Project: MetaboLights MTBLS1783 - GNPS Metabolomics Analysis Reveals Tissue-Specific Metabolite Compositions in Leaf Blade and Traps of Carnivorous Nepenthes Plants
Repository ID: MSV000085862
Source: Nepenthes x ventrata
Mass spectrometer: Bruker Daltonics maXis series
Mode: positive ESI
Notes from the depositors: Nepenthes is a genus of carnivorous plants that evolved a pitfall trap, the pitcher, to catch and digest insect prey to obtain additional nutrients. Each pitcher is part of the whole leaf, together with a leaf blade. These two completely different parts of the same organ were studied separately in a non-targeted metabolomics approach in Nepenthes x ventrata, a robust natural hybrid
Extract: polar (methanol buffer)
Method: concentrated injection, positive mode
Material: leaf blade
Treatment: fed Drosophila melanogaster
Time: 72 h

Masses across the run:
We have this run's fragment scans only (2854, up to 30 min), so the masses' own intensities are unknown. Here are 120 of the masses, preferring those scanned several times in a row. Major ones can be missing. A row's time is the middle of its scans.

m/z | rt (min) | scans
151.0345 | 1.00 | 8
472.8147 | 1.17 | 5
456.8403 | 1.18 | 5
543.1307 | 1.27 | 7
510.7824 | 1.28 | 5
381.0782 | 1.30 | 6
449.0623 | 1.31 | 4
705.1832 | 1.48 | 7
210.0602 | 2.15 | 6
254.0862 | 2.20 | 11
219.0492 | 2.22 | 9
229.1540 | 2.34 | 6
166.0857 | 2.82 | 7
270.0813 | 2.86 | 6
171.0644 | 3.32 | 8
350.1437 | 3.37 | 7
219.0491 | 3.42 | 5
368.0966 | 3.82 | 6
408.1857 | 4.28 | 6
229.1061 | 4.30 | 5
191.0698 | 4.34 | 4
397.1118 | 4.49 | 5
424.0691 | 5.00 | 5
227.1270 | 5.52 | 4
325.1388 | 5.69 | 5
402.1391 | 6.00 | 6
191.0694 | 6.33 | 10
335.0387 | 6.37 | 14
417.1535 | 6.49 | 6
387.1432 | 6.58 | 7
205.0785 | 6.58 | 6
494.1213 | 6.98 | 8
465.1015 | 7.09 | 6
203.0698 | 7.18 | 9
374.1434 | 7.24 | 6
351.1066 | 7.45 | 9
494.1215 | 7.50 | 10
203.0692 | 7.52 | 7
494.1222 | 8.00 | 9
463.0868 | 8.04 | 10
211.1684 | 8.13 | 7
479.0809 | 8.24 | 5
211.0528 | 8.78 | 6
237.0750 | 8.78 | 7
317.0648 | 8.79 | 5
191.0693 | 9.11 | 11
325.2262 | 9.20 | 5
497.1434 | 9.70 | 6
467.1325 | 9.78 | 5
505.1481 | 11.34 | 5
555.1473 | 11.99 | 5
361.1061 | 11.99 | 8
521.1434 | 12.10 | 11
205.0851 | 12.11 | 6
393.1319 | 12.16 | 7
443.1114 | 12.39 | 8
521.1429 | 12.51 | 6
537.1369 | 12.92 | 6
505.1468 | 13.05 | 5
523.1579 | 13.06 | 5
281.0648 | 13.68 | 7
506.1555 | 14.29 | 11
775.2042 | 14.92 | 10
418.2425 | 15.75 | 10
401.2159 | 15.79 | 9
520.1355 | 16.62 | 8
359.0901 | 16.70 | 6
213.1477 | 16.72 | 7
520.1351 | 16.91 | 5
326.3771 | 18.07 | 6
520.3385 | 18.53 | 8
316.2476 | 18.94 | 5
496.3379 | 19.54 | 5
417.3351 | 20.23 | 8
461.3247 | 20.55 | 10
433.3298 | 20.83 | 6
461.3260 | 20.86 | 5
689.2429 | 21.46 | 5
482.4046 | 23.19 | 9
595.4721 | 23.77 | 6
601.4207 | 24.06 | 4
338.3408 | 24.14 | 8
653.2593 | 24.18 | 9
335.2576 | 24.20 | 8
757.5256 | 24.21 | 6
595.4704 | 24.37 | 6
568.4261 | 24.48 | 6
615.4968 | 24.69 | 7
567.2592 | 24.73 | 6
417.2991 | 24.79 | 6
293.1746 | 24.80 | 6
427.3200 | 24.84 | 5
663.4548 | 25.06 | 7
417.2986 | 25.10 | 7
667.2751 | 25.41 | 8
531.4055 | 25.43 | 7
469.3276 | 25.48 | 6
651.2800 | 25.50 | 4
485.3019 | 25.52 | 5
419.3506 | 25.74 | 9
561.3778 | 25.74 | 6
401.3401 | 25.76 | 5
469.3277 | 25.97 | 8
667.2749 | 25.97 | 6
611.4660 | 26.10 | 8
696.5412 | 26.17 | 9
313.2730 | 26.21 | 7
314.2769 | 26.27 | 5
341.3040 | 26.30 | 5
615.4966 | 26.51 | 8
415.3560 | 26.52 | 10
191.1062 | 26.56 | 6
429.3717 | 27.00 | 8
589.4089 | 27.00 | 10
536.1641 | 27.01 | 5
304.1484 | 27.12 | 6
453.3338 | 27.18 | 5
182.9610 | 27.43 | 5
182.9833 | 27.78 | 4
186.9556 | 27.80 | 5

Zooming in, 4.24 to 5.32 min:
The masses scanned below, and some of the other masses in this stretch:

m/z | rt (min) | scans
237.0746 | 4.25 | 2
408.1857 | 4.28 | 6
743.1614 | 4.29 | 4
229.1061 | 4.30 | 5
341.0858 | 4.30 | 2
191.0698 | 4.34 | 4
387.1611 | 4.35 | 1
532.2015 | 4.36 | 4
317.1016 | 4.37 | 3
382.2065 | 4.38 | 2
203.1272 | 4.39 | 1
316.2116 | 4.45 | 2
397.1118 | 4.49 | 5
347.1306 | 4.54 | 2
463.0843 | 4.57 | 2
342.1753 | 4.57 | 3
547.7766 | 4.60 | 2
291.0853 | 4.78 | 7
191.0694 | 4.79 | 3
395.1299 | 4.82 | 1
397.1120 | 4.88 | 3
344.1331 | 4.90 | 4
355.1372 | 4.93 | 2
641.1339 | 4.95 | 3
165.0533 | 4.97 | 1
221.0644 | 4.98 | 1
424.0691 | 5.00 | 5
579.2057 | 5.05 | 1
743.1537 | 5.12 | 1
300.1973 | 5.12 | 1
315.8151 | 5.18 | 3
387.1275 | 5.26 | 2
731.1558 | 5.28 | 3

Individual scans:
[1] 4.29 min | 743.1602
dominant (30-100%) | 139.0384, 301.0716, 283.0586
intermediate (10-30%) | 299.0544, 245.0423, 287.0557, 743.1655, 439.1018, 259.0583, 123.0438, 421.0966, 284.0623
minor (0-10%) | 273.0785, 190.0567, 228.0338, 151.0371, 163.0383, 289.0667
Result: Ion formula probably C35H35O16S+. This scan alone may not settle the call. Estimated probability 0.77.
Peak assignments:
  123.0438 = C7H7O2+
  139.0384 = C7H7O3+
  163.0383 = C9H7O3+
  245.0423 = C17H9S+
  273.0785 = C12H17O5S+
  287.0557 = C15H11O6+
  289.0667 = C19H13OS+
  299.0544 = C16H11O6+
  439.1018 = C23H19O9+
  743.1655 = C35H35O16S+ (precursor)

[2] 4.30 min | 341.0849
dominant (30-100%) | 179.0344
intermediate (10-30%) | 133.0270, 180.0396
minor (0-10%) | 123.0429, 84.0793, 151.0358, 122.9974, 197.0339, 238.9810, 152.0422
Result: Ion formula probably C15H17O9+. This scan alone may not settle the call. Estimated probability 0.87.
Structure candidates for C15H16O9 [M+H]+, most likely first:
  Esculin, O=c1ccc2cc(OC3OC(CO)C(O)C(O)C3O)c(O)cc2o1, p=13%
  O=c1ccc2c(O)cc(OC3OC(CO)C(O)C(O)C3O)cc2o1, p=7%
  Daphnin, O=c1ccc2ccc(OC3OC(CO)C(O)C(O)C3O)c(O)c2o1, p=6%
  none of these, p=74%
Peak assignments:
  123.0429 = C7H7O2+
  179.0344 = C9H7O4+ (C6H10O5 lost)

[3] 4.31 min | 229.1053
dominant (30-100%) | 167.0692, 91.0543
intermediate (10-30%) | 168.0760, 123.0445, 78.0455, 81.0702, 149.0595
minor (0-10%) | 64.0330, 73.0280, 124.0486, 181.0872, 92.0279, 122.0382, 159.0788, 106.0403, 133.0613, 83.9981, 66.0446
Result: C11H17O5+; most likely C11H16O5 as [M+H]+. No structure assigned. Estimated probability 0.92. Likely class: Phenols. This scan alone may not settle the call.
Structure candidates for C11H16O5 [M+H]+, most likely first:
  3-(4-hydroxy-3,5-dimethoxyphenyl)propane-1,2-diol, COc1cc(CC(O)CO)cc(OC)c1O, p=44%
  none of these, p=56%
Peak assignments:
  73.0280 = C3H5O2+ (C8H12O3 lost)
  78.0455 = C6H6+•
  81.0702 = C6H9+ (C5H8O5 lost)
  91.0543 = C7H7+ (C4H10O5 lost)
  123.0445 = C7H7O2+ (C4H10O3 lost)
  149.0595 = C9H9O2+
  167.0692 = C9H11O3+ (C2H6O2 lost)

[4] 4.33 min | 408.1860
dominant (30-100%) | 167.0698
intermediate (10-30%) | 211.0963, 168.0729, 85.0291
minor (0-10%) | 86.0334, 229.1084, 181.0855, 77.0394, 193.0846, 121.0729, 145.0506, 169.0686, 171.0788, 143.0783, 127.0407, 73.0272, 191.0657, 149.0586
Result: C17H30NO10+; most likely C17H26O10 as [M+NH4]+. No structure assigned. Estimated probability 0.95.
Structure candidates for C17H26O10 [M+NH4]+, most likely first:
  COc1cc(CC(O)CO)cc(OC)c1OC1OC(CO)C(O)C(O)C1O, p=52%
  Todatriol glucoside, COc1cc(CC(O)COC2OC(CO)C(O)C(O)C2O)cc(O)c1OC, p=10%
  COc1cc(CC(O)COC2OC(CO)C(O)C(O)C2O)cc(OC)c1O, p=6%
  none of these, p=32%
Peak assignments:
  77.0394 = C6H5+
  85.0291 = C4H5O2+
  167.0698 = C9H11O3+
  181.0855 = C10H13O3+
  193.0846 = C11H13O3+
  211.0963 = C11H15O4+ (C6H15NO6 lost)

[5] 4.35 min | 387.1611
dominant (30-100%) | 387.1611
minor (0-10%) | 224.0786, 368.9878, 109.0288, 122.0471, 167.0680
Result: Ion formula C16H28NaO9+; adduct and structure open. Another ion of the same compound would help confirm this.

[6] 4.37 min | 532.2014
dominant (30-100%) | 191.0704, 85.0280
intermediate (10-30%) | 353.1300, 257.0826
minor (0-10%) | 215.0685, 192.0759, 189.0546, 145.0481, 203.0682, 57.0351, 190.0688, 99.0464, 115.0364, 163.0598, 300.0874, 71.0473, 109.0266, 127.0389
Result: C23H34NO13+; most likely C23H30O13 as [M+NH4]+. No structure assigned. Estimated probability 0.90. Likely class: Organooxygen compounds.
Peak assignments:
  85.0280 = C4H5O2+
  189.0546 = C11H9O3+
  191.0704 = C11H11O3+
  257.0826 = C18H11NO+•

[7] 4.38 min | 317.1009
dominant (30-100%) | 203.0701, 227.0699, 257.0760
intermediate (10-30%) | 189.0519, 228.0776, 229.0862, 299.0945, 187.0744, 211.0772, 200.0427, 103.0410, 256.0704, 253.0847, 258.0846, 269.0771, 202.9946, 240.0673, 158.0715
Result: C17H17O6+; most likely C17H16O6 as [M+H]+. No structure assigned.

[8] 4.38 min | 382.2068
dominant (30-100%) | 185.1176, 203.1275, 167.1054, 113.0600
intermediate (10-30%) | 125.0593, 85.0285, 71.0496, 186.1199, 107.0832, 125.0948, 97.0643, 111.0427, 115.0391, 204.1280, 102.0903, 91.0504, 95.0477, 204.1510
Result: C16H32NO9+; most likely C16H28O9 as [M+NH4]+. No structure assigned. Estimated probability 0.95.
Peak assignments:
  71.0496 = C4H7O+
  85.0285 = C4H5O2+
  97.0643 = C6H9O+
  113.0600 = C6H9O2+
  115.0391 = C5H7O3+
  125.0593 = C7H9O2+
  167.1054 = C10H15O2+
  185.1176 = C10H17O3+ (C6H15NO6 lost)
  203.1275 = C10H19O4+ (C6H13NO5 lost)
  204.1510 = C14H20O+•

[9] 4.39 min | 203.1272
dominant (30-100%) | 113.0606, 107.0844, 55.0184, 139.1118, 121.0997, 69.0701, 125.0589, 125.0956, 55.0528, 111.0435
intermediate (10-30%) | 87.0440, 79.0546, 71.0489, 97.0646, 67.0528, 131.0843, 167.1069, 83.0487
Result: Ion formula C10H19O4+; adduct and structure open. Estimated probability 1.00.
Peak assignments:
  55.0184 = C3H3O+ (C7H16O3 lost)
  69.0701 = C5H9+ (C5H10O4 lost)
  71.0489 = C4H7O+ (C6H12O3 lost)
  79.0546 = C6H7+
  83.0487 = C5H7O+ (C5H12O3 lost)
  87.0440 = C4H7O2+ (C6H12O2 lost)
  97.0646 = C6H9O+ (C4H10O3 lost)
  107.0844 = C8H11+
  111.0435 = C6H7O2+
  125.0589 = C7H9O2+
  125.0956 = C8H13O+ (C2H6O3 lost)
  131.0843 = C10H11+
  139.1118 = C9H15O+ (CH2O2 + H2O lost)
  167.1069 = C10H15O2+ (2 H2O lost)

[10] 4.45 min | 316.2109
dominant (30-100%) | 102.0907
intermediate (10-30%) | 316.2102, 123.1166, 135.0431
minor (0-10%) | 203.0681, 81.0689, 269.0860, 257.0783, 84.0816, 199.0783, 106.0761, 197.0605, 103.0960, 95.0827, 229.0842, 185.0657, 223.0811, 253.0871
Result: Ion formula probably C16H30NO5+. Estimated probability 0.83.
Structure candidates for C16H29NO5 [M+H]+, most likely first:
  COC(=O)CCC(=O)OCCN1C(C)(C)CC(O)CC1(C)C, p=14%
  none of these, p=86%
Peak assignments:
  81.0689 = C6H9+
  84.0816 = C5H10N+
  102.0907 = C5H12NO+
  123.1166 = C9H15+ (C7H15NO5 lost)
  135.0431 = C8H7O2+
  316.2102 = C16H30NO5+ (precursor)

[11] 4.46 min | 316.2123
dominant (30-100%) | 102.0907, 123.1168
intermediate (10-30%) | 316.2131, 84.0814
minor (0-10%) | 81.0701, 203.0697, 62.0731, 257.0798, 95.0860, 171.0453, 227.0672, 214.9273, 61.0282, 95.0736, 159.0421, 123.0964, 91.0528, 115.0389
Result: C16H30NO5+; most likely C16H29NO5 as [M+H]+. No structure assigned. This scan alone may not settle the call. Estimated probability 0.76.
Structure candidates for C16H29NO5 [M+H]+, most likely first:
  COC(=O)CCC(=O)OCCN1C(C)(C)CC(O)CC1(C)C, p=24%
  none of these, p=76%
Peak assignments:
  61.0282 = C2H5O2+
  81.0701 = C6H9+
  84.0814 = C5H10N+
  95.0860 = C7H11+
  102.0907 = C5H12NO+
  115.0389 = C5H7O3+
  123.1168 = C9H15+ (C7H15NO5 lost)
  316.2131 = C16H30NO5+ (precursor)

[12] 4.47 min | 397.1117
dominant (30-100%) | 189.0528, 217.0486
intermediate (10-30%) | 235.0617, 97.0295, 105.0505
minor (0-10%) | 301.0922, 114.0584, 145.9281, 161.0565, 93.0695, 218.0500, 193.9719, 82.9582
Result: Neutral losses: C6H12O6 to 217.0486. Fragments with one fitting formula: 93.0695 C7H9+.

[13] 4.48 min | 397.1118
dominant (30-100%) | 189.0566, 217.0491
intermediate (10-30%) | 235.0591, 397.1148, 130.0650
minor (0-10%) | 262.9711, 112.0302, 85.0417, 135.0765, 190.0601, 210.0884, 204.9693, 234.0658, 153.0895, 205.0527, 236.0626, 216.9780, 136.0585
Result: Neutral losses: C6H10O5 to 235.0591, C6H12O6 to 217.0491. Fragments with one fitting formula: 130.0650 C9H8N+.

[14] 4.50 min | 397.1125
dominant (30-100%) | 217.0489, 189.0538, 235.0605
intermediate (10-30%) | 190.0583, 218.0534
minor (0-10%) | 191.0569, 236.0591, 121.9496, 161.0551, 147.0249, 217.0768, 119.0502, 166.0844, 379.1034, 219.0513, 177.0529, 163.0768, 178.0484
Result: Neutral losses: C6H10O5 to 235.0605, C6H12O6 to 217.0489.

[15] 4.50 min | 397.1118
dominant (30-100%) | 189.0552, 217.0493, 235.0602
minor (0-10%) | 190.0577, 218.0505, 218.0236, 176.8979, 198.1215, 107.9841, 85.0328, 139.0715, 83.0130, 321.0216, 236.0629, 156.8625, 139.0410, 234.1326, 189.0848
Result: C18H21O10+; most likely C18H20O10 as [M+H]+. No structure assigned. Estimated probability 0.93.
Structure candidates for C18H20O10 [M+H]+, most likely first:
  Cc1c(CC(=O)O)c(=O)oc2cc(OC3OC(CO)C(O)C(O)C3O)ccc12 (in silico), p=5%
  Cc1c(CC(=O)OC2OC(CO)C(O)C(O)C2O)c(=O)oc2cc(O)ccc12 (in silico), p=5%
  none of these, p=90%
Peak assignments:
  189.0552 = C11H9O3+
  217.0493 = C12H9O4+ (C6H12O6 lost)
  235.0602 = C12H11O5+ (C6H10O5 lost)

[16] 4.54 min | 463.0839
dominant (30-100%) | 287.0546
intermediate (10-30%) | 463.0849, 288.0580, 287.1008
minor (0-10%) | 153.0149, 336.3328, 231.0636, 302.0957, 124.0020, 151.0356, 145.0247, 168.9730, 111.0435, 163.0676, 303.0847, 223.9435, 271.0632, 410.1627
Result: C21H19O12+; most likely C21H18O12 as [M+H]+. No structure assigned. This scan alone may not settle the call. Estimated probability 0.72.
Structure candidates, most likely first:
  O=C(O)C1OC(Oc2cc3c(O)cc(O)cc3[o+]c2-c2ccc(O)c(O)c2)C(O)C(O)C1O as [M]+, p=17%
  Scutellarein-7-glucuronide, O=C(O)C1OC(Oc2cc3oc(-c4ccc(O)cc4)cc(=O)c3c(O)c2O)C(O)C(O)C1O as [M+H]+, p=13%
  O=C(O)C1OC(Oc2cc(-c3[o+]c4cc(O)cc(O)c4cc3O)ccc2O)C(O)C(O)C1O as [M]+, p=3%
  none of these, p=67%
Peak assignments:
  111.0435 = C6H7O2+
  231.0636 = C13H11O4+
  287.0546 = C15H11O6+ (C6H8O6 lost)
  303.0847 = C16H15O6+ (C5H4O6 lost)
  463.0849 = C21H19O12+ (precursor)

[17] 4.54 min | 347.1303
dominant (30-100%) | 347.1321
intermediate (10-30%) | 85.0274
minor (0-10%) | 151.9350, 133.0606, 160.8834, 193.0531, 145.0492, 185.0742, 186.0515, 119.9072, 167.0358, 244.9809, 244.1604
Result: Ion formula probably C15H23O9+. This scan alone may not settle the call.

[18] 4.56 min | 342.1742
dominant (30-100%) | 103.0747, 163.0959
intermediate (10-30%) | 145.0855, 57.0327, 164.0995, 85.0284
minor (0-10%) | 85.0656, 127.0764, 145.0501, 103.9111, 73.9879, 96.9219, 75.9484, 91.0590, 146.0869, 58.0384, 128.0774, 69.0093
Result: C13H28NO9+; most likely C13H24O9 as [M+NH4]+. No structure assigned. Estimated probability 0.95. Likely class: Fatty Acyls.
Peak assignments:
  57.0327 = C3H5O+
  85.0284 = C4H5O2+
  85.0656 = C5H9O+
  103.0747 = C5H11O2+
  145.0501 = C6H9O4+
  145.0855 = C7H13O3+ (C6H15NO6 lost)
  163.0959 = C7H15O4+ (C6H13NO5 lost)

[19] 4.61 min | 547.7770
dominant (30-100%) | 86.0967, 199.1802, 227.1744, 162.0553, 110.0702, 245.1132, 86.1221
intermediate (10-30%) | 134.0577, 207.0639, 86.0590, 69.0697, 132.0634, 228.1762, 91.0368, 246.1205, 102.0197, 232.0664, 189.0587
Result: Fragments with one fitting formula: 110.0702 C5H8N3+, 86.0967 C5H12N+, 86.0590 C4H8NO+, 69.0697 C5H9+. Possible markers: 110.0702 (histidine immonium), 86.0967 (leucine or isoleucine immonium).

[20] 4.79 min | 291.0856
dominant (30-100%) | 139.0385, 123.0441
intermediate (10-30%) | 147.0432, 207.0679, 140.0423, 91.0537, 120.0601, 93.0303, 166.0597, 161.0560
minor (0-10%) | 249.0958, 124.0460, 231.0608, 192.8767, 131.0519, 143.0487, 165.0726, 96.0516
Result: [M+H]+ of C15H14O6; best candidate, uncertain: epicatechin, Oc1cc(O)c2c(c1)OC(c1ccc(O)c(O)c1)C(O)C2. Estimated probability 0.58.
Structure candidates for C15H14O6 [M+H]+, most likely first:
  epicatechin, Oc1cc(O)c2c(c1)OC(c1ccc(O)c(O)c1)C(O)C2, p=58%
  3`,4,4`,5,7-Pentahydroxyflavan, Oc1cc(O)c2c(c1)OC(c1ccc(O)c(O)c1)CC2O, p=10%
  none of these, p=32%
Peak assignments:
  91.0537 = C7H7+
  123.0441 = C7H7O2+ (C8H8O4 lost)
  139.0385 = C7H7O3+ (C8H8O3 lost)
  143.0487 = C10H7O+ (C5H8O5 lost)
  147.0432 = C9H7O2+ (C6H8O4 lost)

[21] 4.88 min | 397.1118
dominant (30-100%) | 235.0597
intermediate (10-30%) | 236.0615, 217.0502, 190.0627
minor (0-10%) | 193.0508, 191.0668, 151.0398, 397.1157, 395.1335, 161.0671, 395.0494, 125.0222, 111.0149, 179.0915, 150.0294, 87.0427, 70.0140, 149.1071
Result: Neutral losses: C6H10O5 to 235.0597, C6H12O6 to 217.0502. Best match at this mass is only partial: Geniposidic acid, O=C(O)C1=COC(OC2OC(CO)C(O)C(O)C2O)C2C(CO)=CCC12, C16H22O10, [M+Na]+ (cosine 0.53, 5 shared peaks).

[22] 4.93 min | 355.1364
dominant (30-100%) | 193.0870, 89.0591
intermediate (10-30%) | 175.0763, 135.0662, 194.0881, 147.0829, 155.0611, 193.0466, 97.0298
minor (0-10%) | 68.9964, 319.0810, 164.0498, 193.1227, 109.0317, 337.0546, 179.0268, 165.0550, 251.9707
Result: Ion formula C17H23O8+; adduct and structure open. This scan alone may not settle the call.

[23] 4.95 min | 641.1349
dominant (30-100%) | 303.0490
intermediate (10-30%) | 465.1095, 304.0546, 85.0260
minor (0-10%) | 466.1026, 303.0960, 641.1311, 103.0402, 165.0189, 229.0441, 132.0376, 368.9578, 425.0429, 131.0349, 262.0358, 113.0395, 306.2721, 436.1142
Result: C27H29O18+; most likely C27H28O18 as [M+H]+. No structure assigned. This scan alone may not settle the call. Estimated probability 0.76.
Structure candidates for C27H28O18 [M+H]+, most likely first:
  Nelumboside, O=C(O)C1OC(Oc2c(-c3ccc(O)c(O)c3)oc3cc(O)cc(O)c3c2=O)C(O)C(O)C1OC1OC(CO)C(O)C(O)C1O, p=4%
  O=C(O)C1OC(Oc2ccc(-c3oc4cc(O)cc(O)c4c(=O)c3OC3OC(C(O)CO)C(O)C3O)cc2O)C(O)C(O)C1O, p=3%
  O=C(O)C1OC(Oc2cc(O)c3c(=O)c(OC4OC(C(O)CO)C(O)C4O)c(-c4ccc(O)c(O)c4)oc3c2)C(O)C(O)C1O, p=3%
  none of these, p=90%
Peak assignments:
  165.0189 = C8H5O4+
  303.0490 = C15H11O7+
  641.1311 = C27H29O18+ (precursor)

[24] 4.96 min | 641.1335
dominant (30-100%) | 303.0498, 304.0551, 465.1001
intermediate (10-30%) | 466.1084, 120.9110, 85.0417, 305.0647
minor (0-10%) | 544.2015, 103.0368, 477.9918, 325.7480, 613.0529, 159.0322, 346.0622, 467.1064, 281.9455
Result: C27H29O18+; most likely C27H28O18 as [M+H]+. No structure assigned. Estimated probability 0.82. Likely class: Flavonoids.
Structure candidates for C27H28O18 [M+H]+, most likely first:
  Nelumboside, O=C(O)C1OC(Oc2c(-c3ccc(O)c(O)c3)oc3cc(O)cc(O)c3c2=O)C(O)C(O)C1OC1OC(CO)C(O)C(O)C1O, p=5%
  O=C(O)C1OC(Oc2ccc(-c3oc4cc(O)cc(O)c4c(=O)c3OC3OC(C(O)CO)C(O)C3O)cc2O)C(O)C(O)C1O, p=4%
  O=C(O)C1OC(Oc2cc(O)c3c(=O)c(OC4OC(C(O)CO)C(O)C4O)c(-c4ccc(O)c(O)c4)oc3c2)C(O)C(O)C1O, p=3%
  O=C(O)C1OC(Oc2c(-c3ccc(OC4OC(CO)C(O)C(O)C4O)c(O)c3)oc3cc(O)cc(O)c3c2=O)C(O)C(O)C1O (in silico), p=3%
  none of these, p=85%
Peak assignments:
  303.0498 = C15H11O7+
  305.0647 = C15H13O7+
  465.1001 = C21H21O12+ (C6H8O6 lost)
  466.1084 = C21H22O12+•

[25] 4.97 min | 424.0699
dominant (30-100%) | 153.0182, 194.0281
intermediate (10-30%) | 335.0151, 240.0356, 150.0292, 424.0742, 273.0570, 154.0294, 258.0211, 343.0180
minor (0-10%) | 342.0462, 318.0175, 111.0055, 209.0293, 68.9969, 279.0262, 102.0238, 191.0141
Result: C18H18NO9S+; most likely C18H17NO9S as [M+H]+. No structure assigned. This scan alone may not settle the call. Estimated probability 0.90.
Peak assignments:
  68.9969 = C3HO2+
  153.0182 = C7H5O4+
  194.0281 = C5H8NO7+
  209.0293 = C6H9O8+
  240.0356 = C6H10NO9+ (C12H8S lost)
  258.0211 = C13H8NO3S+ (C5H10O6 lost)
  273.0570 = C15H13O3S+ (C3H5NO6 lost)

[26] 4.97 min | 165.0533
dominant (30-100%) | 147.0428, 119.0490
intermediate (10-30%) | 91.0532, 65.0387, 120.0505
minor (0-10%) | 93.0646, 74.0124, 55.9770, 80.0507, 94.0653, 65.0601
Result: Ion formula C9H9O3+; adduct and structure open. Estimated probability 1.00.
Peak assignments:
  65.0387 = C5H5+ (C4H4O3 lost)
  91.0532 = C7H7+ (C2H2O3 lost)
  119.0490 = C8H7O+ (CH2O2 lost)
  147.0428 = C9H7O2+ (H2O lost)

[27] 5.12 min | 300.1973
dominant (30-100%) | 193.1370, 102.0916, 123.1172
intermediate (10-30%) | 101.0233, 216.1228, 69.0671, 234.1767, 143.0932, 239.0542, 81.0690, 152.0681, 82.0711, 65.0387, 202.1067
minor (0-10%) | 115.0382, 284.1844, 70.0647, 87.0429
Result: Fragments with one fitting formula: 123.1172 C9H15+, 102.0916 C5H12NO+, 87.0429 C4H7O2+, 81.0690 C6H9+, 70.0647 C4H8N+, 65.0387 C5H5+.

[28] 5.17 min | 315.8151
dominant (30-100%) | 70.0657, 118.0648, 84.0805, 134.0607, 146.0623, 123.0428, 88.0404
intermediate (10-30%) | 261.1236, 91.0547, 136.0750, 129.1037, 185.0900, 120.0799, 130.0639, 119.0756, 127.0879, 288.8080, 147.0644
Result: Fragments with one fitting formula: 91.0547 C7H7+, 84.0805 C5H10N+, 70.0657 C4H8N+. Possible markers: 91.0547 (benzyl or tropylium), 84.0805 (lysine or pipecolate immonium), 70.0657 (proline immonium).

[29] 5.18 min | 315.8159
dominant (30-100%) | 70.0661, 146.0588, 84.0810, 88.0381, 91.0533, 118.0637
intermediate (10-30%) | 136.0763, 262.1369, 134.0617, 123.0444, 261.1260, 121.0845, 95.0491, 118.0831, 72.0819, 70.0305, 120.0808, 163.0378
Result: Fragments with one fitting formula: 95.0491 C6H7O+, 91.0533 C7H7+, 84.0810 C5H10N+. Possible markers: 91.0533 (benzyl or tropylium), 84.0810 (lysine or pipecolate immonium).

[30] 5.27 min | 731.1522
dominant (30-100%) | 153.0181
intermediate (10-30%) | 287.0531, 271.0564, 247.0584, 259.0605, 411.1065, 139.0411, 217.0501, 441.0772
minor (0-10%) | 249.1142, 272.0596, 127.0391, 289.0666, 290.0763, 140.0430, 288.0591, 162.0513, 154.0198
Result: Fragments with one fitting formula: 127.0391 C6H7O3+. Candidate ion formulas, none certain: C32H31N2O18+ 0.14.

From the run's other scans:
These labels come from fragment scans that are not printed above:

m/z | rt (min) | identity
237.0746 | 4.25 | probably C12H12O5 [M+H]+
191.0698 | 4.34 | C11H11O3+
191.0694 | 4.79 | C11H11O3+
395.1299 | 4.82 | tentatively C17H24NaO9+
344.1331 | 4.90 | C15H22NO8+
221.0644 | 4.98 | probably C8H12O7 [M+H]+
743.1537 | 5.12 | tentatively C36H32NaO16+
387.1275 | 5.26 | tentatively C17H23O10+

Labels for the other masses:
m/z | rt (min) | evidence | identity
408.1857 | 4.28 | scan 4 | probably C17H26O10 [M+NH4]+
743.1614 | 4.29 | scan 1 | tentatively C35H35O16S+
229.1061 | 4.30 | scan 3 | probably C11H16O5 [M+H]+
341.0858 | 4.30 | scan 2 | tentatively C15H17O9+
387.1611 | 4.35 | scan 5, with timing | probably [M+Na]+ of the molecule that gives 382.2065 (C16H28O9)
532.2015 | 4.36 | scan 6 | probably C23H30O13 [M+NH4]+
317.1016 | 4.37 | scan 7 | probably C17H16O6 [M+H]+
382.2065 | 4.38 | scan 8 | probably C16H28O9 [M+NH4]+
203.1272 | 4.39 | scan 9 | C10H19O4+
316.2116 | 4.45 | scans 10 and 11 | probably C16H29NO5 [M+H]+
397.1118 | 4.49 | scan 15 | probably C18H20O10 [M+H]+
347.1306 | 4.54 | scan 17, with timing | tentatively C15H23O9+, though it may just be [M+Na]+ of the molecule that gives 342.1753 (C13H24O9)
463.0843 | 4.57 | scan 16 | probably C21H18O12 [M+H]+
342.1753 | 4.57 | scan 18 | probably C13H24O9 [M+NH4]+
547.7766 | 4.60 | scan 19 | unknown
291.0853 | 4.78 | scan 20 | tentatively epicatechin, C15H14O6 [M+H]+
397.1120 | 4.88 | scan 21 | unknown
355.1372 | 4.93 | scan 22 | probably C17H23O8+
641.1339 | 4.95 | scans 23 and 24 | probably C27H28O18 [M+H]+
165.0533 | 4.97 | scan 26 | C9H9O3+
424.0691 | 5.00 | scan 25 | probably C18H17NO9S [M+H]+
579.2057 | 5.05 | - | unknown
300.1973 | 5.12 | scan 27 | unknown
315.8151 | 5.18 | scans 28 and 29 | unknown
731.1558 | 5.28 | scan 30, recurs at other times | unknown (perhaps background, or a peak's tail)

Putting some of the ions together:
- At 4.38 min, 2 masses probably come from one molecule, C16H28O9: 382.2065 [M+NH4]+ and 387.1611 [M+Na]+.